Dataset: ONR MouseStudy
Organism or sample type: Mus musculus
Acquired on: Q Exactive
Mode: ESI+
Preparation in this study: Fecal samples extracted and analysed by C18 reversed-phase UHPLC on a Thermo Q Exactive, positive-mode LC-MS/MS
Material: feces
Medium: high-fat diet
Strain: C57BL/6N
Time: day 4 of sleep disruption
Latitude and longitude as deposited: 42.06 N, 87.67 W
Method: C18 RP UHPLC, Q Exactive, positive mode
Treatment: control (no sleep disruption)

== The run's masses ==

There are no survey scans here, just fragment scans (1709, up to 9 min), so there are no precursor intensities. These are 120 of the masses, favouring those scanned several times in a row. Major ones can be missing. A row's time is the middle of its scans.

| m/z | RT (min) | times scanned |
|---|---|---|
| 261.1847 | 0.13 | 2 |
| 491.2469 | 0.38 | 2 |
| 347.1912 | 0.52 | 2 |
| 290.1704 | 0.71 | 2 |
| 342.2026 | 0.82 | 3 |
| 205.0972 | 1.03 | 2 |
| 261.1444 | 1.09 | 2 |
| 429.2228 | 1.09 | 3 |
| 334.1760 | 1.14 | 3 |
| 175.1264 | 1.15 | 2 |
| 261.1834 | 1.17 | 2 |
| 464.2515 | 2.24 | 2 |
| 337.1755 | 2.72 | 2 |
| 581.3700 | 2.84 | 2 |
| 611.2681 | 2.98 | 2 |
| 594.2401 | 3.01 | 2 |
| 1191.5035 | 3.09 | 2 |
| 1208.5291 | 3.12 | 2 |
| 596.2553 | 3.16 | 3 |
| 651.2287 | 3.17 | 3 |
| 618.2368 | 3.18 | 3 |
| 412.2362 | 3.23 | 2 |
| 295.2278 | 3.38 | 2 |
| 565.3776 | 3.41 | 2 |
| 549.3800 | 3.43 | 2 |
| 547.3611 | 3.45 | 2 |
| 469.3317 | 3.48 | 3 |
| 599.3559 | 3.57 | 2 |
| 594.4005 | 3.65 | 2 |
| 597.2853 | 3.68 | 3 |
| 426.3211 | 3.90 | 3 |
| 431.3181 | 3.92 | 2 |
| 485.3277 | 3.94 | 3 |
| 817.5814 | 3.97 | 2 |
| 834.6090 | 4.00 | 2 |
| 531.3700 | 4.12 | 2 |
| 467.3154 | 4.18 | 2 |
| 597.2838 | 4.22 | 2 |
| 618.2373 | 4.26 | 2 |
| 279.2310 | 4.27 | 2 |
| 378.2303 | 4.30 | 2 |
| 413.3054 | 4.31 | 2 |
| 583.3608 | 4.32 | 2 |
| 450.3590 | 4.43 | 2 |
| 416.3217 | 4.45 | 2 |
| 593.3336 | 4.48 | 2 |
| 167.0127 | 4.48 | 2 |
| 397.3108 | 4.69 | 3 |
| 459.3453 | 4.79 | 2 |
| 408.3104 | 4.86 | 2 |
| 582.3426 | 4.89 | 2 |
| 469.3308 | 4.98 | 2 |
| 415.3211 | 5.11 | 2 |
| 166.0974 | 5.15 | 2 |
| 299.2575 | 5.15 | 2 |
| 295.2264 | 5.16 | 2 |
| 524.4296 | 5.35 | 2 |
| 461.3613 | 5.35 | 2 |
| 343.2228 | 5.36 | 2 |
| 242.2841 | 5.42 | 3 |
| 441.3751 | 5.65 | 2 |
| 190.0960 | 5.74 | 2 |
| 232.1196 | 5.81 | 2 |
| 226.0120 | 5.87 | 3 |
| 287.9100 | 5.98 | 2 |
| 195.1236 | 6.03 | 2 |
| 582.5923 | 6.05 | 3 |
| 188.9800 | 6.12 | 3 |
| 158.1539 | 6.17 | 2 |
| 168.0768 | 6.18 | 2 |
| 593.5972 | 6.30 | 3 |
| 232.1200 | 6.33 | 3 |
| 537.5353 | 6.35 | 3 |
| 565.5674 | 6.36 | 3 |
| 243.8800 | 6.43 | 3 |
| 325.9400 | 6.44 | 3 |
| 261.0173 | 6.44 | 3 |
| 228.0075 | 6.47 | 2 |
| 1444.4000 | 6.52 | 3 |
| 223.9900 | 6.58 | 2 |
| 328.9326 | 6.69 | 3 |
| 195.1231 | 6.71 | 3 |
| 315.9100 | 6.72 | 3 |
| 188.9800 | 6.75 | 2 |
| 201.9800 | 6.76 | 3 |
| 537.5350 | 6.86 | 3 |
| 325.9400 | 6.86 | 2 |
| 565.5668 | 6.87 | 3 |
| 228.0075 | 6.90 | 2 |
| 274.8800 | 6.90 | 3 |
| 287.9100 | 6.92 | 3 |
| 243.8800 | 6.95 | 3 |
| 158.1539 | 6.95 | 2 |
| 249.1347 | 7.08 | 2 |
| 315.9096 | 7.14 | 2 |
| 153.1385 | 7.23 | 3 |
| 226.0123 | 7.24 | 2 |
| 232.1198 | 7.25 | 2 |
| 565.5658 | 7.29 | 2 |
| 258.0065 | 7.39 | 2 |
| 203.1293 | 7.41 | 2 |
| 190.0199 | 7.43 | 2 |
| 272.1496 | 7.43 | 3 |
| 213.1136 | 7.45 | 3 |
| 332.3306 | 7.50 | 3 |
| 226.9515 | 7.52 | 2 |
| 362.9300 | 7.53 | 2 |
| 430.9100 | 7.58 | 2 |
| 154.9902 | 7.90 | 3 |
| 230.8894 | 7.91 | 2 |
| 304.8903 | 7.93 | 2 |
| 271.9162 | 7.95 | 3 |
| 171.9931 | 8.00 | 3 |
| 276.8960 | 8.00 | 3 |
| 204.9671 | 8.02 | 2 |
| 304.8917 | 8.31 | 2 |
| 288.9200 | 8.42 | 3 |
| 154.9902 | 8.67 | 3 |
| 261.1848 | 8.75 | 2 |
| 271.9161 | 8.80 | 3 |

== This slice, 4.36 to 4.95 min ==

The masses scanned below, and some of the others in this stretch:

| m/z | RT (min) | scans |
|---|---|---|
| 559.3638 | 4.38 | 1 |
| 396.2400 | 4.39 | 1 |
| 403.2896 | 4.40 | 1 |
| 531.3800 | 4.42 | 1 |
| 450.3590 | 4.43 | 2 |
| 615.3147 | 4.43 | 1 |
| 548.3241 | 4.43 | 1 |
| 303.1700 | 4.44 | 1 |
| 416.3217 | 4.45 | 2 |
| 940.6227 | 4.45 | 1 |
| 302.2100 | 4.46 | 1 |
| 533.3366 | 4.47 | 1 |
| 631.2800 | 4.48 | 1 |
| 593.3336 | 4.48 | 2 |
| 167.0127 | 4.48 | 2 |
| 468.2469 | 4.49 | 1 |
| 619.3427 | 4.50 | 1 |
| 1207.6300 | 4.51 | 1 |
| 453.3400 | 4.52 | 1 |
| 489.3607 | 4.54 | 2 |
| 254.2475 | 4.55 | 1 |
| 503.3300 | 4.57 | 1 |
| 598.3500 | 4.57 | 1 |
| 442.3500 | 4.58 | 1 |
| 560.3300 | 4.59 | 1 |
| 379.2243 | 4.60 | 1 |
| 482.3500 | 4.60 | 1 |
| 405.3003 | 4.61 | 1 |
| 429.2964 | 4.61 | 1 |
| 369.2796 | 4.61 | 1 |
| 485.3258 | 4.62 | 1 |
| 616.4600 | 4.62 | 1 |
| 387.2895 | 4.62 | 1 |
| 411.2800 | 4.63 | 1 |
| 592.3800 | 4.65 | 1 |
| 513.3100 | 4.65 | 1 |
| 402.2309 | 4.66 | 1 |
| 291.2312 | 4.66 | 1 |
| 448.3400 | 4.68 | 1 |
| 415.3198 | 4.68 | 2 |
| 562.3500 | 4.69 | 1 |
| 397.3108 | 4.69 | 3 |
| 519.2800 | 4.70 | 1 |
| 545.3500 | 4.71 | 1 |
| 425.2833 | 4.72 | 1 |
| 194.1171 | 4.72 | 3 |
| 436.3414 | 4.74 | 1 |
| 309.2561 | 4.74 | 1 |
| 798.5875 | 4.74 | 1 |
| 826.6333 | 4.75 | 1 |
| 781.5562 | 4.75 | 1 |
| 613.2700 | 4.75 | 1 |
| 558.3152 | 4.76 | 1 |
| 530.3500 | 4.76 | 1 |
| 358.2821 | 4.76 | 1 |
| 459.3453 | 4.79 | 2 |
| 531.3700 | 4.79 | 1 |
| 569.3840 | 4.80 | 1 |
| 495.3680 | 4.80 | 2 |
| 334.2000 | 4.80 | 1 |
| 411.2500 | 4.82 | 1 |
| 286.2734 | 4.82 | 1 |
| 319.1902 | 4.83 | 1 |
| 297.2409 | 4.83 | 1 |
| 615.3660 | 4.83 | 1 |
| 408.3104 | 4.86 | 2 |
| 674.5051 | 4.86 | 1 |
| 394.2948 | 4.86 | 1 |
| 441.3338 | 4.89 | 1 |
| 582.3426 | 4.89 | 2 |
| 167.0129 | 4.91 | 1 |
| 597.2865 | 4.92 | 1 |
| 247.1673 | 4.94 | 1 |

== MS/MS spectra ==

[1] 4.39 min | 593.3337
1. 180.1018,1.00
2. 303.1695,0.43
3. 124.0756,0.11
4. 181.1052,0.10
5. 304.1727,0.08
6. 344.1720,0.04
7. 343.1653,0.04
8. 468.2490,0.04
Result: Tentatively Urobilinogen, CCC1=C(C)C(Cc2[nH]c(Cc3[nH]c(CC4NC(=O)C(C)=C4CC)c(C)c3CCC(=O)O)c(CCC(=O)O)c2C)NC1=O (C33H44N4O6, [M+H]+). Class: Tetrapyrroles and derivatives.
Annotated peaks:
- 124.0756 C7H10NO+
- 180.1018 C10H14NO2+
- 303.1695 C17H23N2O3+
- 343.1653 C19H23N2O4+
Possible structures for C33H44N4O6 [M+H]+ (probability):
- Urobilinogen, CCC1=C(C)C(Cc2[nH]c(Cc3[nH]c(CC4NC(=O)C(C)=C4CC)c(C)c3CCC(=O)O)c(CCC(=O)O)c2C)NC1=O: 65%
- CCC1=C(C)C(Cc2[nH]c(Cc3[nH]c(CC4NC(=O)C(CC)=C4C)c(C)c3CCC(=O)O)c(CCC(=O)O)c2C)NC1=O: 6%
- other: 29%

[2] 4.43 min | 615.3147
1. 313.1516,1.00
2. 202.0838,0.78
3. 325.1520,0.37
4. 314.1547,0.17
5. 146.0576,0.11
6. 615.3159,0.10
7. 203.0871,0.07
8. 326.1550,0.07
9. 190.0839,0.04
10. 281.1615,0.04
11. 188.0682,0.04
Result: Appears at about the same time as scan 1, and together they fit one molecule, C33H44N4O6, as [M+H]+ there and [M+Na]+ here. [M+Na]+ of C33H44N4O6, probably Urobilinogen, CCC1=C(C)C(Cc2[nH]c(Cc3[nH]c(CC4NC(=O)C(C)=C4CC)c(C)c3CCC(=O)O)c(CCC(=O)O)c2C)NC1=O. Class: Tetrapyrroles and derivatives.
Annotated peaks:
- 146.0576 C7H9NNaO+
- 190.0839 C9H13NNaO2+
- 615.3159 C33H44N4NaO6+ (precursor)
Possible structures for C33H44N4O6 [M+Na]+ (probability):
- Urobilinogen, CCC1=C(C)C(Cc2[nH]c(Cc3[nH]c(CC4NC(=O)C(C)=C4CC)c(C)c3CCC(=O)O)c(CCC(=O)O)c2C)NC1=O: 73%
- CCC1=C(C)C(Cc2[nH]c(Cc3[nH]c(CC4NC(=O)C(CC)=C4C)c(C)c3CCC(=O)O)c(CCC(=O)O)c2C)NC1=O: 8%
- other: 19%

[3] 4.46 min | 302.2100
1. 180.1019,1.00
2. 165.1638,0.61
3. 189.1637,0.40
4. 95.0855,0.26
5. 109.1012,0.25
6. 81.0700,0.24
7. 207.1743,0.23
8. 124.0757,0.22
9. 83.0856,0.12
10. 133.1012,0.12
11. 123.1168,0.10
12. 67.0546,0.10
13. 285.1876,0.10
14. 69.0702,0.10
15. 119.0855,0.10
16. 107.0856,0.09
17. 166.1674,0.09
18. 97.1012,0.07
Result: Small ions: 165.1638 C12H21+, 133.1012 C10H13+, 123.1168 C9H15+, 119.0855 C9H11+, 109.1012 C8H13+, 107.0856 C8H11+, 97.1012 C7H13+, 95.0855 C7H11+, 83.0856 C6H11+, 81.0700 C6H9+, 69.0702 C5H9+, 67.0546 C5H7+. Ranked ion formulas (unconfirmed): C19H28NO2+ 0.35. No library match.

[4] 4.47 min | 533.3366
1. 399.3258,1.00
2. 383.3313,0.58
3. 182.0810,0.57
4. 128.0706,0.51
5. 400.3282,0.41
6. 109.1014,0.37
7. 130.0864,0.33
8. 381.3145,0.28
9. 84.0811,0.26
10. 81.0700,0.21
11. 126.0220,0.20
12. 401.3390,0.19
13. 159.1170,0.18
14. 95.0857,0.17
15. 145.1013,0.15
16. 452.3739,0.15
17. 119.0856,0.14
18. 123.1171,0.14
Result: Best ion formula, uncertain: C27H50NO7S+. What was isolated is the M+1 isotope of that ion.

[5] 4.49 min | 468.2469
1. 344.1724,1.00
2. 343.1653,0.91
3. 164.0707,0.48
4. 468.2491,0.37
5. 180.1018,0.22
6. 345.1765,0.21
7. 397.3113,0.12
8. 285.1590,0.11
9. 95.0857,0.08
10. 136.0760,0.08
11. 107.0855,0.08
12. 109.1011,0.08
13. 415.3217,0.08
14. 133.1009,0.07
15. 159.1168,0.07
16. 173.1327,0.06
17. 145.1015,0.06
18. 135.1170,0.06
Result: Best ion formula, uncertain: C20H38NO11+. The call may need more than this one scan. Some main peaks are unassigned, so the spectrum may be mixed.

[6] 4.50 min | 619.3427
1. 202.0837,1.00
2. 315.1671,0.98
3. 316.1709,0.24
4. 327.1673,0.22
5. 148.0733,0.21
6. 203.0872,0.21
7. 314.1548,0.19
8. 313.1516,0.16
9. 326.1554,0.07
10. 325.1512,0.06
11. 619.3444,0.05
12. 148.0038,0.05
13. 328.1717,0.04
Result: [M+Na]+ of C33H48N4O6, probably Stercobilinogen, CCC1C(=O)NC(Cc2[nH]c(Cc3[nH]c(CC4NC(=O)C(C)C4CC)c(C)c3CCC(=O)O)c(CCC(=O)O)c2C)C1C.
Annotated peaks:
- 148.0733 C7H11NNaO+
- 314.1548 C22H20NO+
- 619.3444 C33H48N4NaO6+ (precursor)
Possible structures for C33H48N4O6 [M+Na]+ (probability):
- Stercobilinogen, CCC1C(=O)NC(Cc2[nH]c(Cc3[nH]c(CC4NC(=O)C(C)C4CC)c(C)c3CCC(=O)O)c(CCC(=O)O)c2C)C1C: 75%
- other: 25%

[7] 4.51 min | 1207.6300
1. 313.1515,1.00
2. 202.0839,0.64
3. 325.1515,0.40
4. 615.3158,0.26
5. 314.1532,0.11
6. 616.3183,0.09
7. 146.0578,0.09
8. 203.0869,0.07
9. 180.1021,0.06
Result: Best ion formula, uncertain: C66H88N8NaO12+.
Annotated peaks:
- 146.0578 C7H9NNaO+
- 180.1021 C10H14NO2+

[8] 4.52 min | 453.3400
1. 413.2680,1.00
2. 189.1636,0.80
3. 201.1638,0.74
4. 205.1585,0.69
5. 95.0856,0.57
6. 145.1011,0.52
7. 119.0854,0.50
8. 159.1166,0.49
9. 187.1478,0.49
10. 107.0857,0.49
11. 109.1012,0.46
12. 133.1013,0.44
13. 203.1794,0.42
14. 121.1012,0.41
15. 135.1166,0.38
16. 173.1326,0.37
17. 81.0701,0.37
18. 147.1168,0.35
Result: The ion is C30H45O3+. Class: Prenol lipids.
Annotated peaks:
- 81.0701 C6H9+
- 95.0856 C7H11+
- 107.0857 C8H11+
- 109.1012 C8H13+
- 119.0854 C9H11+
- 121.1012 C9H13+
- 133.1013 C10H13+
- 135.1166 C10H15+
- 145.1011 C11H13+
- 147.1168 C11H15+
- 159.1166 C12H15+
- 173.1326 C13H17+
- 187.1478 C14H19+
- 189.1636 C14H21+
- 201.1638 C15H21+
- 203.1794 C15H23+
- 205.1585 C14H21O+

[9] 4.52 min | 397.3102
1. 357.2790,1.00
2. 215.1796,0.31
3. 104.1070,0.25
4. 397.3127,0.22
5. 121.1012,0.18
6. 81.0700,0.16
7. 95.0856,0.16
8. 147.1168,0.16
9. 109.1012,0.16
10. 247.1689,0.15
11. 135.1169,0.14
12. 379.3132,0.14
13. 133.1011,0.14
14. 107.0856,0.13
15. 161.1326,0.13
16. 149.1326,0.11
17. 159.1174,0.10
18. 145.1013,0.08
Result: The ion is C27H41O2+. This scan alone may not settle the call.
Annotated peaks:
- 81.0700 C6H9+
- 95.0856 C7H11+
- 107.0856 C8H11+
- 109.1012 C8H13+
- 121.1012 C9H13+
- 133.1011 C10H13+
- 135.1169 C10H15+
- 145.1013 C11H13+
- 147.1168 C11H15+
- 149.1326 C11H17+
- 159.1174 C12H15+
- 161.1326 C12H17+
- 215.1796 C16H23+ (C11H18O2 lost)
- 247.1689 C16H23O2+ (C11H18 lost)
- 357.2790 C24H37O2+ (C3H4 lost)
- 397.3127 C27H41O2+ (precursor)

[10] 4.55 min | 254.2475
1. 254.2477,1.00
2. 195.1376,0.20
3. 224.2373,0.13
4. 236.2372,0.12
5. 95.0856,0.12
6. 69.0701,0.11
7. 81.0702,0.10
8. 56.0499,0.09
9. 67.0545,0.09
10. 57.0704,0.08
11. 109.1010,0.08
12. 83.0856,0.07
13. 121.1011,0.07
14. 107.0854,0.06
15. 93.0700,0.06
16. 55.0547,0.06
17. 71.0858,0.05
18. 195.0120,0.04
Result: The ion is C16H32NO+.
Annotated peaks:
- 55.0547 C4H7+ (C12H25NO lost)
- 56.0499 C3H6N+ (C13H26O lost)
- 57.0704 C4H9+ (C12H23NO lost)
- 67.0545 C5H7+ (C11H25NO lost)
- 69.0701 C5H9+ (C11H23NO lost)
- 71.0858 C5H11+ (C11H21NO lost)
- 81.0702 C6H9+ (C10H23NO lost)
- 83.0856 C6H11+ (C10H21NO lost)
- 93.0700 C7H9+
- 95.0856 C7H11+ (C9H21NO lost)
- 107.0854 C8H11+
- 109.1010 C8H13+ (C8H19NO lost)
- 121.1011 C9H13+
- 224.2373 C15H30N+ (CH2O lost)
- 236.2372 C16H30N+ (H2O lost)
- 254.2477 C16H32NO+ (precursor)

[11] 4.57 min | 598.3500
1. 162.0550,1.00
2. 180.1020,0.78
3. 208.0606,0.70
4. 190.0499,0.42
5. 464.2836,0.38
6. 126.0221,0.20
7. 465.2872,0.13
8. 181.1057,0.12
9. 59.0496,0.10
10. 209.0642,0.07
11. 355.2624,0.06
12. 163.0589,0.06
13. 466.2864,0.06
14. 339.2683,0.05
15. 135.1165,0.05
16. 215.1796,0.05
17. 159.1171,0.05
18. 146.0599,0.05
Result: Small ions: 59.0496 C3H7O+. Ranked ion formulas (unconfirmed): C31H53NO8P+ 0.28. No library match.

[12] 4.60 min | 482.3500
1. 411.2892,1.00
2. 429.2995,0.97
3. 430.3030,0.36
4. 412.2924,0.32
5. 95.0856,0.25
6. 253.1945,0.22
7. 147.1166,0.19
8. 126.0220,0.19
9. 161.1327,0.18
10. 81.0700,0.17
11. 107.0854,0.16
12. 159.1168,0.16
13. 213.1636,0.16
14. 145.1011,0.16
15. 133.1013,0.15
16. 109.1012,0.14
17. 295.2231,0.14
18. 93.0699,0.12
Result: C27H48NO6+; most likely C27H44O6 as [M+NH4]+. No structure assigned. Class: Steroids and steroid derivatives.
Annotated peaks:
- 81.0700 C6H9+
- 93.0699 C7H9+
- 95.0856 C7H11+
- 107.0854 C8H11+
- 109.1012 C8H13+
- 133.1013 C10H13+
- 145.1011 C11H13+
- 147.1166 C11H15+
- 159.1168 C12H15+
- 161.1327 C12H17+
- 213.1636 C16H21+
- 253.1945 C19H25+
- 411.2892 C27H39O3+
- 429.2995 C27H41O4+ (2 H2O + NH3 lost)

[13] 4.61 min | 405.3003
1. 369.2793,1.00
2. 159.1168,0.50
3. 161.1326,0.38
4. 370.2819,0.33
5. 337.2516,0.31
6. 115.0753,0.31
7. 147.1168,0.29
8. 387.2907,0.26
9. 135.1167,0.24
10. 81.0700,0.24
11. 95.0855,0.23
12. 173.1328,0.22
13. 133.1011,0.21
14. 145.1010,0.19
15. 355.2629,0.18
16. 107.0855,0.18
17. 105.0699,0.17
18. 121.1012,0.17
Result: The ion is C25H41O4+. Class: Steroids and steroid derivatives.
Annotated peaks:
- 81.0700 C6H9+
- 95.0855 C7H11+
- 105.0699 C8H9+
- 107.0855 C8H11+
- 115.0753 C6H11O2+
- 121.1012 C9H13+
- 133.1011 C10H13+
- 135.1167 C10H15+
- 145.1010 C11H13+
- 147.1168 C11H15+
- 159.1168 C12H15+
- 161.1326 C12H17+
- 173.1328 C13H17+
- 337.2516 C24H33O+
- 355.2629 C24H35O2+
- 369.2793 C25H37O2+ (2 H2O lost)
- 387.2907 C25H39O3+ (H2O lost)

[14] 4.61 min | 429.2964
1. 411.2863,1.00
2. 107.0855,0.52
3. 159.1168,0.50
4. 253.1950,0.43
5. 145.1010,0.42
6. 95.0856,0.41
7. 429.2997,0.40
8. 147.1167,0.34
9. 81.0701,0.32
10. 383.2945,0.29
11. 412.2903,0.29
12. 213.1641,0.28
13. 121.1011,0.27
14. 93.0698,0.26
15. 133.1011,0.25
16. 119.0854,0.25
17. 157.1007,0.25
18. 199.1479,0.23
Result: The ion is C27H41O4+.
Annotated peaks:
- 81.0701 C6H9+
- 93.0698 C7H9+
- 95.0856 C7H11+
- 107.0855 C8H11+
- 119.0854 C9H11+
- 121.1011 C9H13+
- 133.1011 C10H13+
- 145.1010 C11H13+
- 147.1167 C11H15+
- 157.1007 C12H13+
- 159.1168 C12H15+
- 199.1479 C15H19+
- 213.1641 C16H21+
- 253.1950 C19H25+ (C8H16O4 lost)
- 383.2945 C26H39O2+ (CH2O2 lost)
- 411.2863 C27H39O3+ (H2O lost)
- 429.2997 C27H41O4+ (precursor)

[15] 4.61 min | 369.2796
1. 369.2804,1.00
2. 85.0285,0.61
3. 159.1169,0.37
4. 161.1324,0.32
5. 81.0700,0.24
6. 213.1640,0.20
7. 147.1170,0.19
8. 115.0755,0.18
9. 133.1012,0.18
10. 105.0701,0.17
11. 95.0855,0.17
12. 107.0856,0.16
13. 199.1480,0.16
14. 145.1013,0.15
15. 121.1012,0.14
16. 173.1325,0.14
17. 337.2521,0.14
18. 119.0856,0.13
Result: C25H37O2+; most likely C25H40O4 as [M+H-2H2O]+. No structure assigned. Class: Steroids and steroid derivatives.
Annotated peaks:
- 81.0700 C6H9+
- 85.0285 C4H5O2+
- 95.0855 C7H11+
- 105.0701 C8H9+
- 107.0856 C8H11+
- 115.0755 C6H11O2+
- 119.0856 C9H11+
- 121.1012 C9H13+
- 133.1012 C10H13+
- 145.1013 C11H13+
- 147.1170 C11H15+
- 159.1169 C12H15+
- 161.1324 C12H17+
- 173.1325 C13H17+ (C12H20O2 lost)
- 199.1480 C15H19+ (C10H18O2 lost)
- 213.1640 C16H21+ (C9H16O2 lost)
- 337.2521 C24H33O+ (CH4O lost)
- 369.2804 C25H37O2+ (precursor)

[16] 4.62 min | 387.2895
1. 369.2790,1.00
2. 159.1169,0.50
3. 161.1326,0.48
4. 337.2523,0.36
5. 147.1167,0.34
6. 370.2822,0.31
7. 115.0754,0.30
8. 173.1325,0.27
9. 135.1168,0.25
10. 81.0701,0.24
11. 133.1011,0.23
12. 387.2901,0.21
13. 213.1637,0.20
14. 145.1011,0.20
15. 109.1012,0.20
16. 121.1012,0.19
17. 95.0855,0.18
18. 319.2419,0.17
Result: Elutes with scan 15, and the two masses fit one molecule, C25H40O4, as [M+H-2H2O]+ there and [M+H-H2O]+ here. That would make the ion C25H39O3+.
Annotated peaks:
- 81.0701 C6H9+
- 95.0855 C7H11+
- 109.1012 C8H13+
- 115.0754 C6H11O2+
- 121.1012 C9H13+
- 133.1011 C10H13+
- 135.1168 C10H15+
- 145.1011 C11H13+
- 147.1167 C11H15+
- 159.1169 C12H15+
- 161.1326 C12H17+
- 173.1325 C13H17+
- 213.1637 C16H21+ (C9H18O3 lost)
- 319.2419 C24H31+
- 337.2523 C24H33O+
- 369.2790 C25H37O2+ (H2O lost)
- 387.2901 C25H39O3+ (precursor)

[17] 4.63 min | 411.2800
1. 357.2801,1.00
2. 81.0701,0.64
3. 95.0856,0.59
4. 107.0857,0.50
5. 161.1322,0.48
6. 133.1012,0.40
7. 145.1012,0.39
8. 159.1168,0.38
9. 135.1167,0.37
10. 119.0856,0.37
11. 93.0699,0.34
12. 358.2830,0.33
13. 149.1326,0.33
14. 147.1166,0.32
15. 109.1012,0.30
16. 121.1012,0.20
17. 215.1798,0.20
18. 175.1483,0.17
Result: Small ions: 161.1322 C12H17+, 159.1168 C12H15+, 149.1326 C11H17+, 147.1166 C11H15+, 145.1012 C11H13+, 135.1167 C10H15+, 133.1012 C10H13+, 121.1012 C9H13+, 119.0856 C9H11+, 109.1012 C8H13+, 107.0857 C8H11+, 95.0856 C7H11+, 93.0699 C7H9+, 81.0701 C6H9+. No confident formula. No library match.

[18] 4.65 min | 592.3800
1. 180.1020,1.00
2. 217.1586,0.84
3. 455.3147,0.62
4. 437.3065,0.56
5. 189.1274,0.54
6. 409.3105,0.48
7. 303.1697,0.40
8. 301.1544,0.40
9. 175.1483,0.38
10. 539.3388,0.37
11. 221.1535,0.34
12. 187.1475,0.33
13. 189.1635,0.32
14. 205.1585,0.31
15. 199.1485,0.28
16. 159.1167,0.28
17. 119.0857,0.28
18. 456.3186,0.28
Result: The ion is C33H54NO8+.
Annotated peaks:
- 119.0857 C9H11+
- 159.1167 C12H15+
- 175.1483 C13H19+
- 180.1020 C10H14NO2+
- 187.1475 C14H19+
- 189.1274 C13H17O+
- 189.1635 C14H21+
- 199.1485 C15H19+
- 205.1585 C14H21O+
- 217.1586 C15H21O+
- 221.1535 C14H21O2+
- 301.1544 C14H23NO6+•
- 409.3105 C28H41O2+ (C5H13NO6 lost)
- 455.3147 C29H43O4+ (C4H11NO4 lost)
- 539.3388 C33H47O6+ (2 H2O + NH3 lost)

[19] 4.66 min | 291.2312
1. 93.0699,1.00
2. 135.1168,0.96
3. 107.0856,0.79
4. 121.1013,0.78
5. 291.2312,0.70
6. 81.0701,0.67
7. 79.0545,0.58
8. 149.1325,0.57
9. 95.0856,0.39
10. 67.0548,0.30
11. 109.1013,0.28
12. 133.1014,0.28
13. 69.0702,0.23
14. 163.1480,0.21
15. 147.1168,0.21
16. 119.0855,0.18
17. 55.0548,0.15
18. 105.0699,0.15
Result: The ion is C19H31O2+. Class: Fatty Acyls.
Annotated peaks:
- 55.0548 C4H7+
- 67.0548 C5H7+
- 69.0702 C5H9+
- 79.0545 C6H7+
- 81.0701 C6H9+
- 93.0699 C7H9+ (C12H22O2 lost)
- 95.0856 C7H11+ (C12H20O2 lost)
- 105.0699 C8H9+ (C11H22O2 lost)
- 107.0856 C8H11+ (C11H20O2 lost)
- 109.1013 C8H13+ (C11H18O2 lost)
- 119.0855 C9H11+ (C10H20O2 lost)
- 121.1013 C9H13+ (C10H18O2 lost)
- 133.1014 C10H13+ (C9H18O2 lost)
- 135.1168 C10H15+ (C9H16O2 lost)
- 147.1168 C11H15+ (C8H16O2 lost)
- 149.1325 C11H17+ (C8H14O2 lost)
- 163.1480 C12H19+ (C7H12O2 lost)
- 291.2312 C19H31O2+ (precursor)

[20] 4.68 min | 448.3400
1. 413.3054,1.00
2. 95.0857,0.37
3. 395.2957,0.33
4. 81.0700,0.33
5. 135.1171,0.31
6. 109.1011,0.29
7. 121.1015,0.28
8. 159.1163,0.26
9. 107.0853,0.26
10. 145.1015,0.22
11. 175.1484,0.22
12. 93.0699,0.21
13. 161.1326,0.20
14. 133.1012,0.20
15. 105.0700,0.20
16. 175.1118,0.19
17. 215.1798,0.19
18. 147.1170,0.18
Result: C27H46NO4+; most likely C27H42O4 as [M+NH4]+. No structure assigned. Class: Steroids and steroid derivatives.
Annotated peaks:
- 81.0700 C6H9+
- 93.0699 C7H9+
- 95.0857 C7H11+
- 105.0700 C8H9+
- 107.0853 C8H11+
- 109.1011 C8H13+
- 121.1015 C9H13+
- 133.1012 C10H13+
- 135.1171 C10H15+
- 145.1015 C11H13+
- 147.1170 C11H15+
- 159.1163 C12H15+
- 161.1326 C12H17+
- 175.1118 C12H15O+
- 175.1484 C13H19+
- 215.1798 C16H23+
- 395.2957 C27H39O2+ (2 H2O + NH3 lost)
- 413.3054 C27H41O3+ (H2O + NH3 lost)

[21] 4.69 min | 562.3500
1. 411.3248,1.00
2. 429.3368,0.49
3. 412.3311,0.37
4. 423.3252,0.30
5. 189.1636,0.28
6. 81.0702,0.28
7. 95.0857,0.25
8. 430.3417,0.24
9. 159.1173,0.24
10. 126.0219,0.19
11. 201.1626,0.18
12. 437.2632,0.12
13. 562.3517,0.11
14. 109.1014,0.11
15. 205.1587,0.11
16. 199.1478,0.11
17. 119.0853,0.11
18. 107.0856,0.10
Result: Small ions: 159.1173 C12H15+, 119.0853 C9H11+, 109.1014 C8H13+, 107.0856 C8H11+, 95.0857 C7H11+, 81.0702 C6H9+. Ranked ion formulas (unconfirmed): C28H53NO8P+ 0.30. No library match.

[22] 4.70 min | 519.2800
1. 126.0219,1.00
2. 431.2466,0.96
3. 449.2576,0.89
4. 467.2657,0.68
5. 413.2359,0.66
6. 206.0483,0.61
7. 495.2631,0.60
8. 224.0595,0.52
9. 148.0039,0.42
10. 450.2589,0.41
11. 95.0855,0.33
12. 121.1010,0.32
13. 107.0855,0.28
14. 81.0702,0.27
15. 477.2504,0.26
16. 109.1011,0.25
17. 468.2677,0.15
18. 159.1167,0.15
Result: Small ions: 159.1167 C12H15+, 121.1010 C9H13+, 109.1011 C8H13+, 107.0855 C8H11+, 95.0855 C7H11+, 81.0702 C6H9+. No confident formula. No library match.

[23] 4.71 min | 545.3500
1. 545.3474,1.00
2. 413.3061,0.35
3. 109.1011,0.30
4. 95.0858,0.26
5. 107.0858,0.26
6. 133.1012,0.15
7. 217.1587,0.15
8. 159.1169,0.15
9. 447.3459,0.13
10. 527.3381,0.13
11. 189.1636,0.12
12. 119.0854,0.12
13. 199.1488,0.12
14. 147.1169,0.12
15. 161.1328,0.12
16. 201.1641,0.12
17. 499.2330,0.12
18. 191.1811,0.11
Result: Mass differences fit H2O to 527.3381, C5H8O4 to 413.3061. Ranked ion formulas (unconfirmed): C32H49O7+ 0.58. Under C32H49O7+: assigned product ions: 527.3381 C32H47O6+, 447.3459 C28H47O4+, 413.3061 C27H41O3+, 217.1587 C15H21O+, 201.1641 C15H21+, 199.1488 C15H19+, 189.1636 C14H21+, 161.1328 C12H17+, 159.1169 C12H15+, 147.1169 C11H15+, 133.1012 C10H13+, 119.0854 C9H11+, 109.1011 C8H13+, 107.0858 C8H11+, 95.0858 C7H11+. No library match. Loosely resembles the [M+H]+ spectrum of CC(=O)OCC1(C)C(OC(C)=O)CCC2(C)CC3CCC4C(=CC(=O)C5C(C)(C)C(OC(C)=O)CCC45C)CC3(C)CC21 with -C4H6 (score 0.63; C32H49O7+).

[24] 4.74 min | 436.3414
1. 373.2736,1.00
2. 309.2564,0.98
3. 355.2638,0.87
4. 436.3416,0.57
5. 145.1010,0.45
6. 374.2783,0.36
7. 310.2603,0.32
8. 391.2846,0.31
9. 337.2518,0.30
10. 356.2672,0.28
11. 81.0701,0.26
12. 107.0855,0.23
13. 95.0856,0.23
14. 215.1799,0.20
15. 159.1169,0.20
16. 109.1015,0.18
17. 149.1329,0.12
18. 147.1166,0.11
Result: The ion is C26H46NO4+. Class: Steroids and steroid derivatives.
Annotated peaks:
- 81.0701 C6H9+
- 95.0856 C7H11+
- 107.0855 C8H11+
- 109.1015 C8H13+
- 145.1010 C11H13+
- 147.1166 C11H15+
- 149.1329 C11H17+
- 159.1169 C12H15+
- 215.1799 C16H23+
- 309.2564 C23H33+
- 337.2518 C24H33O+
- 355.2638 C24H35O2+
- 373.2736 C24H37O3+
- 391.2846 C24H39O4+ (C2H7N lost)
- 436.3416 C26H46NO4+ (precursor)

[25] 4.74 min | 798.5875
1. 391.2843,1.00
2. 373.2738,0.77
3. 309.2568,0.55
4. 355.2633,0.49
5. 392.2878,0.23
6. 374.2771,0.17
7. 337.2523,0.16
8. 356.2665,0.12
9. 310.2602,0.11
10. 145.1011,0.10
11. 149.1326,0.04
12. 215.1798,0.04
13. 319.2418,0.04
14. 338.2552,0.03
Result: Likely 12-Ketolithocholic acid, CC(CCC(=O)O)C1CCC2C3CCC4CC(O)CCC4(C)C3CC(=O)C12C or a close isomer (C24H38O4, [2M+NH4]+). Class: Steroids and steroid derivatives. Another ion of the same compound would help confirm this.
Annotated peaks:
- 145.1011 C11H13+
- 149.1326 C11H17+
- 309.2568 C23H33+
- 337.2523 C24H33O+
- 355.2633 C24H35O2+
- 373.2738 C24H37O3+
- 391.2843 C24H39O4+

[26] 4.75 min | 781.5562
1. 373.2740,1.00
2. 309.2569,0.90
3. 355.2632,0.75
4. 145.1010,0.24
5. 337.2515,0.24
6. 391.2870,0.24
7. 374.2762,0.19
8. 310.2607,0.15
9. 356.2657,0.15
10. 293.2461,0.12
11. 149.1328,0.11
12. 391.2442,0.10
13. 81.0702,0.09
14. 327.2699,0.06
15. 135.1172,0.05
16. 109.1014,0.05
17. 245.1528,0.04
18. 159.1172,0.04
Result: Appears at about the same time as scan 25, and together they fit one molecule, C24H38O4, as [2M+NH4]+ there and [2M+H]+ here. So this ion is probably C48H77O8+.
Annotated peaks:
- 81.0702 C6H9+
- 109.1014 C8H13+
- 135.1172 C10H15+
- 145.1010 C11H13+
- 149.1328 C11H17+
- 159.1172 C12H15+
- 245.1528 C16H21O2+
- 293.2461 C19H33O2+
- 309.2569 C23H33+
- 327.2699 C23H35O+
- 337.2515 C24H33O+
- 355.2632 C24H35O2+
- 373.2740 C24H37O3+
- 391.2442 C30H31+
- 391.2870 C24H39O4+

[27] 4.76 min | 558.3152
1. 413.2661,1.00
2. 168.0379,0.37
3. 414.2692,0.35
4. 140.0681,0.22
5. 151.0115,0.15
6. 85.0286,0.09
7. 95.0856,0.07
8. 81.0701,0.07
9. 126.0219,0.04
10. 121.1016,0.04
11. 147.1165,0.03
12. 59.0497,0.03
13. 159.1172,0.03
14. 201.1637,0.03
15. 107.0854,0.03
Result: Small ions: 95.0856 C7H11+, 85.0286 C4H5O2+, 81.0701 C6H9+. No confident formula. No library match.

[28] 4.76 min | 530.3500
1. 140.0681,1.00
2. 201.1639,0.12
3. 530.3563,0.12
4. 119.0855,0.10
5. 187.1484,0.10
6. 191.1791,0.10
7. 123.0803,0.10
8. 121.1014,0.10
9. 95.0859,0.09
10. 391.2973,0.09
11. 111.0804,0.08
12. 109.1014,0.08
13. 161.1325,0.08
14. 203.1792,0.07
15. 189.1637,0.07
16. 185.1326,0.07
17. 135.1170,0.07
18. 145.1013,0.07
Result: Small ions: 161.1325 C12H17+, 145.1013 C11H13+, 135.1170 C10H15+, 121.1014 C9H13+, 119.0855 C9H11+, 109.1014 C8H13+, 95.0859 C7H11+. No confident formula. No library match.

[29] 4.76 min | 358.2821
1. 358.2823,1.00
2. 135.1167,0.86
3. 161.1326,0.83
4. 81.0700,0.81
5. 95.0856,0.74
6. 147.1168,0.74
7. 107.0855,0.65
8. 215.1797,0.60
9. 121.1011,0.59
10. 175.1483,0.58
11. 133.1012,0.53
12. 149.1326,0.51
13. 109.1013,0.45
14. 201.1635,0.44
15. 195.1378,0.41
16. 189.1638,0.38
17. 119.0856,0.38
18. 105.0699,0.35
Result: Small ions: 161.1326 C12H17+, 149.1326 C11H17+, 147.1168 C11H15+, 135.1167 C10H15+, 133.1012 C10H13+, 121.1011 C9H13+, 119.0856 C9H11+, 109.1013 C8H13+, 107.0855 C8H11+, 105.0699 C8H9+, 95.0856 C7H11+, 81.0700 C6H9+. No confident formula. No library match.

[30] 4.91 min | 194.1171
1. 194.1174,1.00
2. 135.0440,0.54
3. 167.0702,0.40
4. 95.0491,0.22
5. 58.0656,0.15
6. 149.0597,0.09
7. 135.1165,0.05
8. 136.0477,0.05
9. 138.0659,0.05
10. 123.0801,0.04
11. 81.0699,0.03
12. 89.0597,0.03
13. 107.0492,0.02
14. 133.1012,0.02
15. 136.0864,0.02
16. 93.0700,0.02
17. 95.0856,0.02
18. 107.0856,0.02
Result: The ion is C11H16NO2+.
Annotated peaks:
- 58.0656 C3H8N+ (C8H8O2 lost)
- 81.0699 C6H9+ (C5H7NO2 lost)
- 95.0491 C6H7O+ (C5H9NO lost)
- 107.0492 C7H7O+ (C4H9NO lost)
- 123.0801 C8H11O+ (C3H5NO lost)
- 135.0440 C8H7O2+ (C3H9N lost)
- 135.1165 C10H15+ (CHNO2 lost)
- 149.0597 C9H9O2+ (C2H7N lost)
- 194.1174 C11H16NO2+ (precursor)

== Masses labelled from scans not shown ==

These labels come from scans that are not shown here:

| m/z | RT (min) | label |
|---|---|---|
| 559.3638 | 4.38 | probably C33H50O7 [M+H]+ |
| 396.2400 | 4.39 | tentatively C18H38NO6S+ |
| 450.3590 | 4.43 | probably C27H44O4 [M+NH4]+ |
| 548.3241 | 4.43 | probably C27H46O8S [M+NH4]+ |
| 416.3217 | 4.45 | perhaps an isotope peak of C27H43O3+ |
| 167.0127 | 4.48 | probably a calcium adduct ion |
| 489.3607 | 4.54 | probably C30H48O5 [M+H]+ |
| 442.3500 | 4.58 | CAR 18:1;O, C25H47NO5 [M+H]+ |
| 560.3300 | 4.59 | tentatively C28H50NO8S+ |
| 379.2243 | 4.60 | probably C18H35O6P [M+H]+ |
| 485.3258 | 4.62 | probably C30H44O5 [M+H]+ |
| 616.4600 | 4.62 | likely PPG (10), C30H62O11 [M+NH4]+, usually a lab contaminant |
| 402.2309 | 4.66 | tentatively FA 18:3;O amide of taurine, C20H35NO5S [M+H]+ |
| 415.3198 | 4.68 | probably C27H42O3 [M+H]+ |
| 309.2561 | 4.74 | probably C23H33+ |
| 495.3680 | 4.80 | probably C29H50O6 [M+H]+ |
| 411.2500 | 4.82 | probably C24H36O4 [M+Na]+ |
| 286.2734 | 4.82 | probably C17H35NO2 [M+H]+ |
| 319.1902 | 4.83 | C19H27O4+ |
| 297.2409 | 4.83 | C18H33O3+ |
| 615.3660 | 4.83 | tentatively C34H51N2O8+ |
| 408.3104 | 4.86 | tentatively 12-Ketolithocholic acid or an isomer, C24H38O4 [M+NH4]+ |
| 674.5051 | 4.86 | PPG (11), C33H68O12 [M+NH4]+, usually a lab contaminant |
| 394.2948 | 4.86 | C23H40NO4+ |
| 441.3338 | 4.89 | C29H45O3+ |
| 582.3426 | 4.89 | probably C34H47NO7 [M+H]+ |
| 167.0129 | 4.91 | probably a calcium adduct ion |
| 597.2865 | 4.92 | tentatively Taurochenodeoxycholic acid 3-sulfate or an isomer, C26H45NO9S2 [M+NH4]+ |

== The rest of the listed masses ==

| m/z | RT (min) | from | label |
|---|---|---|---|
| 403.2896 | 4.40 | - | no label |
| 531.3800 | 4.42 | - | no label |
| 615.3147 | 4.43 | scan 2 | likely Urobilinogen, C33H44N4O6 [M+Na]+ |
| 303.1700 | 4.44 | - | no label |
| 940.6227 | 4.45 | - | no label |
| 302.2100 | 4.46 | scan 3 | no label |
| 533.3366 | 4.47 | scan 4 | perhaps an isotope peak of C27H50NO7S+ |
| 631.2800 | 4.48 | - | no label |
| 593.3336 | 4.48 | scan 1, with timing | probably [M+H]+ of the molecule that gives 615.3147 (likely Urobilinogen) |
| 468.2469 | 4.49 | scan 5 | tentatively C20H38NO11+ (the spectrum may be mixed) |
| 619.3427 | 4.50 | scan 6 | likely Stercobilinogen, C33H48N4O6 [M+Na]+ |
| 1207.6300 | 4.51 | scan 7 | tentatively C66H88N8NaO12+ |
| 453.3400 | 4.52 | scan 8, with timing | probably [M+H-2H2O]+ of the molecule that gives 489.3607 (C30H48O5) |
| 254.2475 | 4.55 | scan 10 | C16H32NO+ |
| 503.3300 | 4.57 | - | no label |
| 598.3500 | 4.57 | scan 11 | no label |
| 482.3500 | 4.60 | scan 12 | probably C27H44O6 [M+NH4]+ |
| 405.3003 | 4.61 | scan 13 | C25H41O4+ |
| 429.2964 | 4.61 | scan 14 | C27H41O4+ |
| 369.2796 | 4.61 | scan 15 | probably C25H40O4 [M+H-2H2O]+ |
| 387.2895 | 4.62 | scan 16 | C25H39O3+ |
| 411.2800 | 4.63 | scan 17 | no label |
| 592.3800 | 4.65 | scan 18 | C33H54NO8+ |
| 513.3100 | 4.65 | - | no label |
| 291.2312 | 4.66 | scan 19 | C19H31O2+ |
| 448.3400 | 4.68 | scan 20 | probably C27H42O4 [M+NH4]+ |
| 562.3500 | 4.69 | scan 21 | no label |
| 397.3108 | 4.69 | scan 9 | probably C27H41O2+ |
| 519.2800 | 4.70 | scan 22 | no label |
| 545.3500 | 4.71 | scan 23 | no label |
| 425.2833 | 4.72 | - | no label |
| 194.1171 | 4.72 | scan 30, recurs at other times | C11H16NO2+ (perhaps background, or a peak's tail) |
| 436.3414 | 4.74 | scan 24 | C26H46NO4+ |
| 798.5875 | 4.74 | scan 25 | likely 12-Ketolithocholic acid or an isomer, C24H38O4 [2M+NH4]+ |
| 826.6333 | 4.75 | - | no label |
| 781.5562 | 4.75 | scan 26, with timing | probably [2M+H]+ of the molecule that gives 798.5875 (likely 12-Ketolithocholic acid or an isomer) |
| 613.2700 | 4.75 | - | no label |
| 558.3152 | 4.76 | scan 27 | no label |
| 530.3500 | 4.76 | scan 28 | no label |
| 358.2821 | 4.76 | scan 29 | no label |
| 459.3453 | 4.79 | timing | probably [M+H-2H2O]+ of the molecule that gives 495.3680 (C29H50O6) |
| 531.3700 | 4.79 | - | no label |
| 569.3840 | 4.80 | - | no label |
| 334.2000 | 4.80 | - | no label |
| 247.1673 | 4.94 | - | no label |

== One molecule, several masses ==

- At 4.43 min, 2 masses probably come from one molecule, likely Urobilinogen (C33H44N4O6): 615.3147 [M+Na]+ and 593.3336 [M+H]+.
- At 4.54 min, 2 masses probably come from one molecule, C30H48O5: 489.3607 [M+H]+ and 453.3400 [M+H-2H2O]+.
- At 4.74 min, 2 masses probably come from one molecule, likely 12-Ketolithocholic acid or an isomer (C24H38O4): 798.5875 [2M+NH4]+ and 781.5562 [2M+H]+.
- At 4.80 min, 2 masses probably come from one molecule, C29H50O6: 495.3680 [M+H]+ and 459.3453 [M+H-2H2O]+.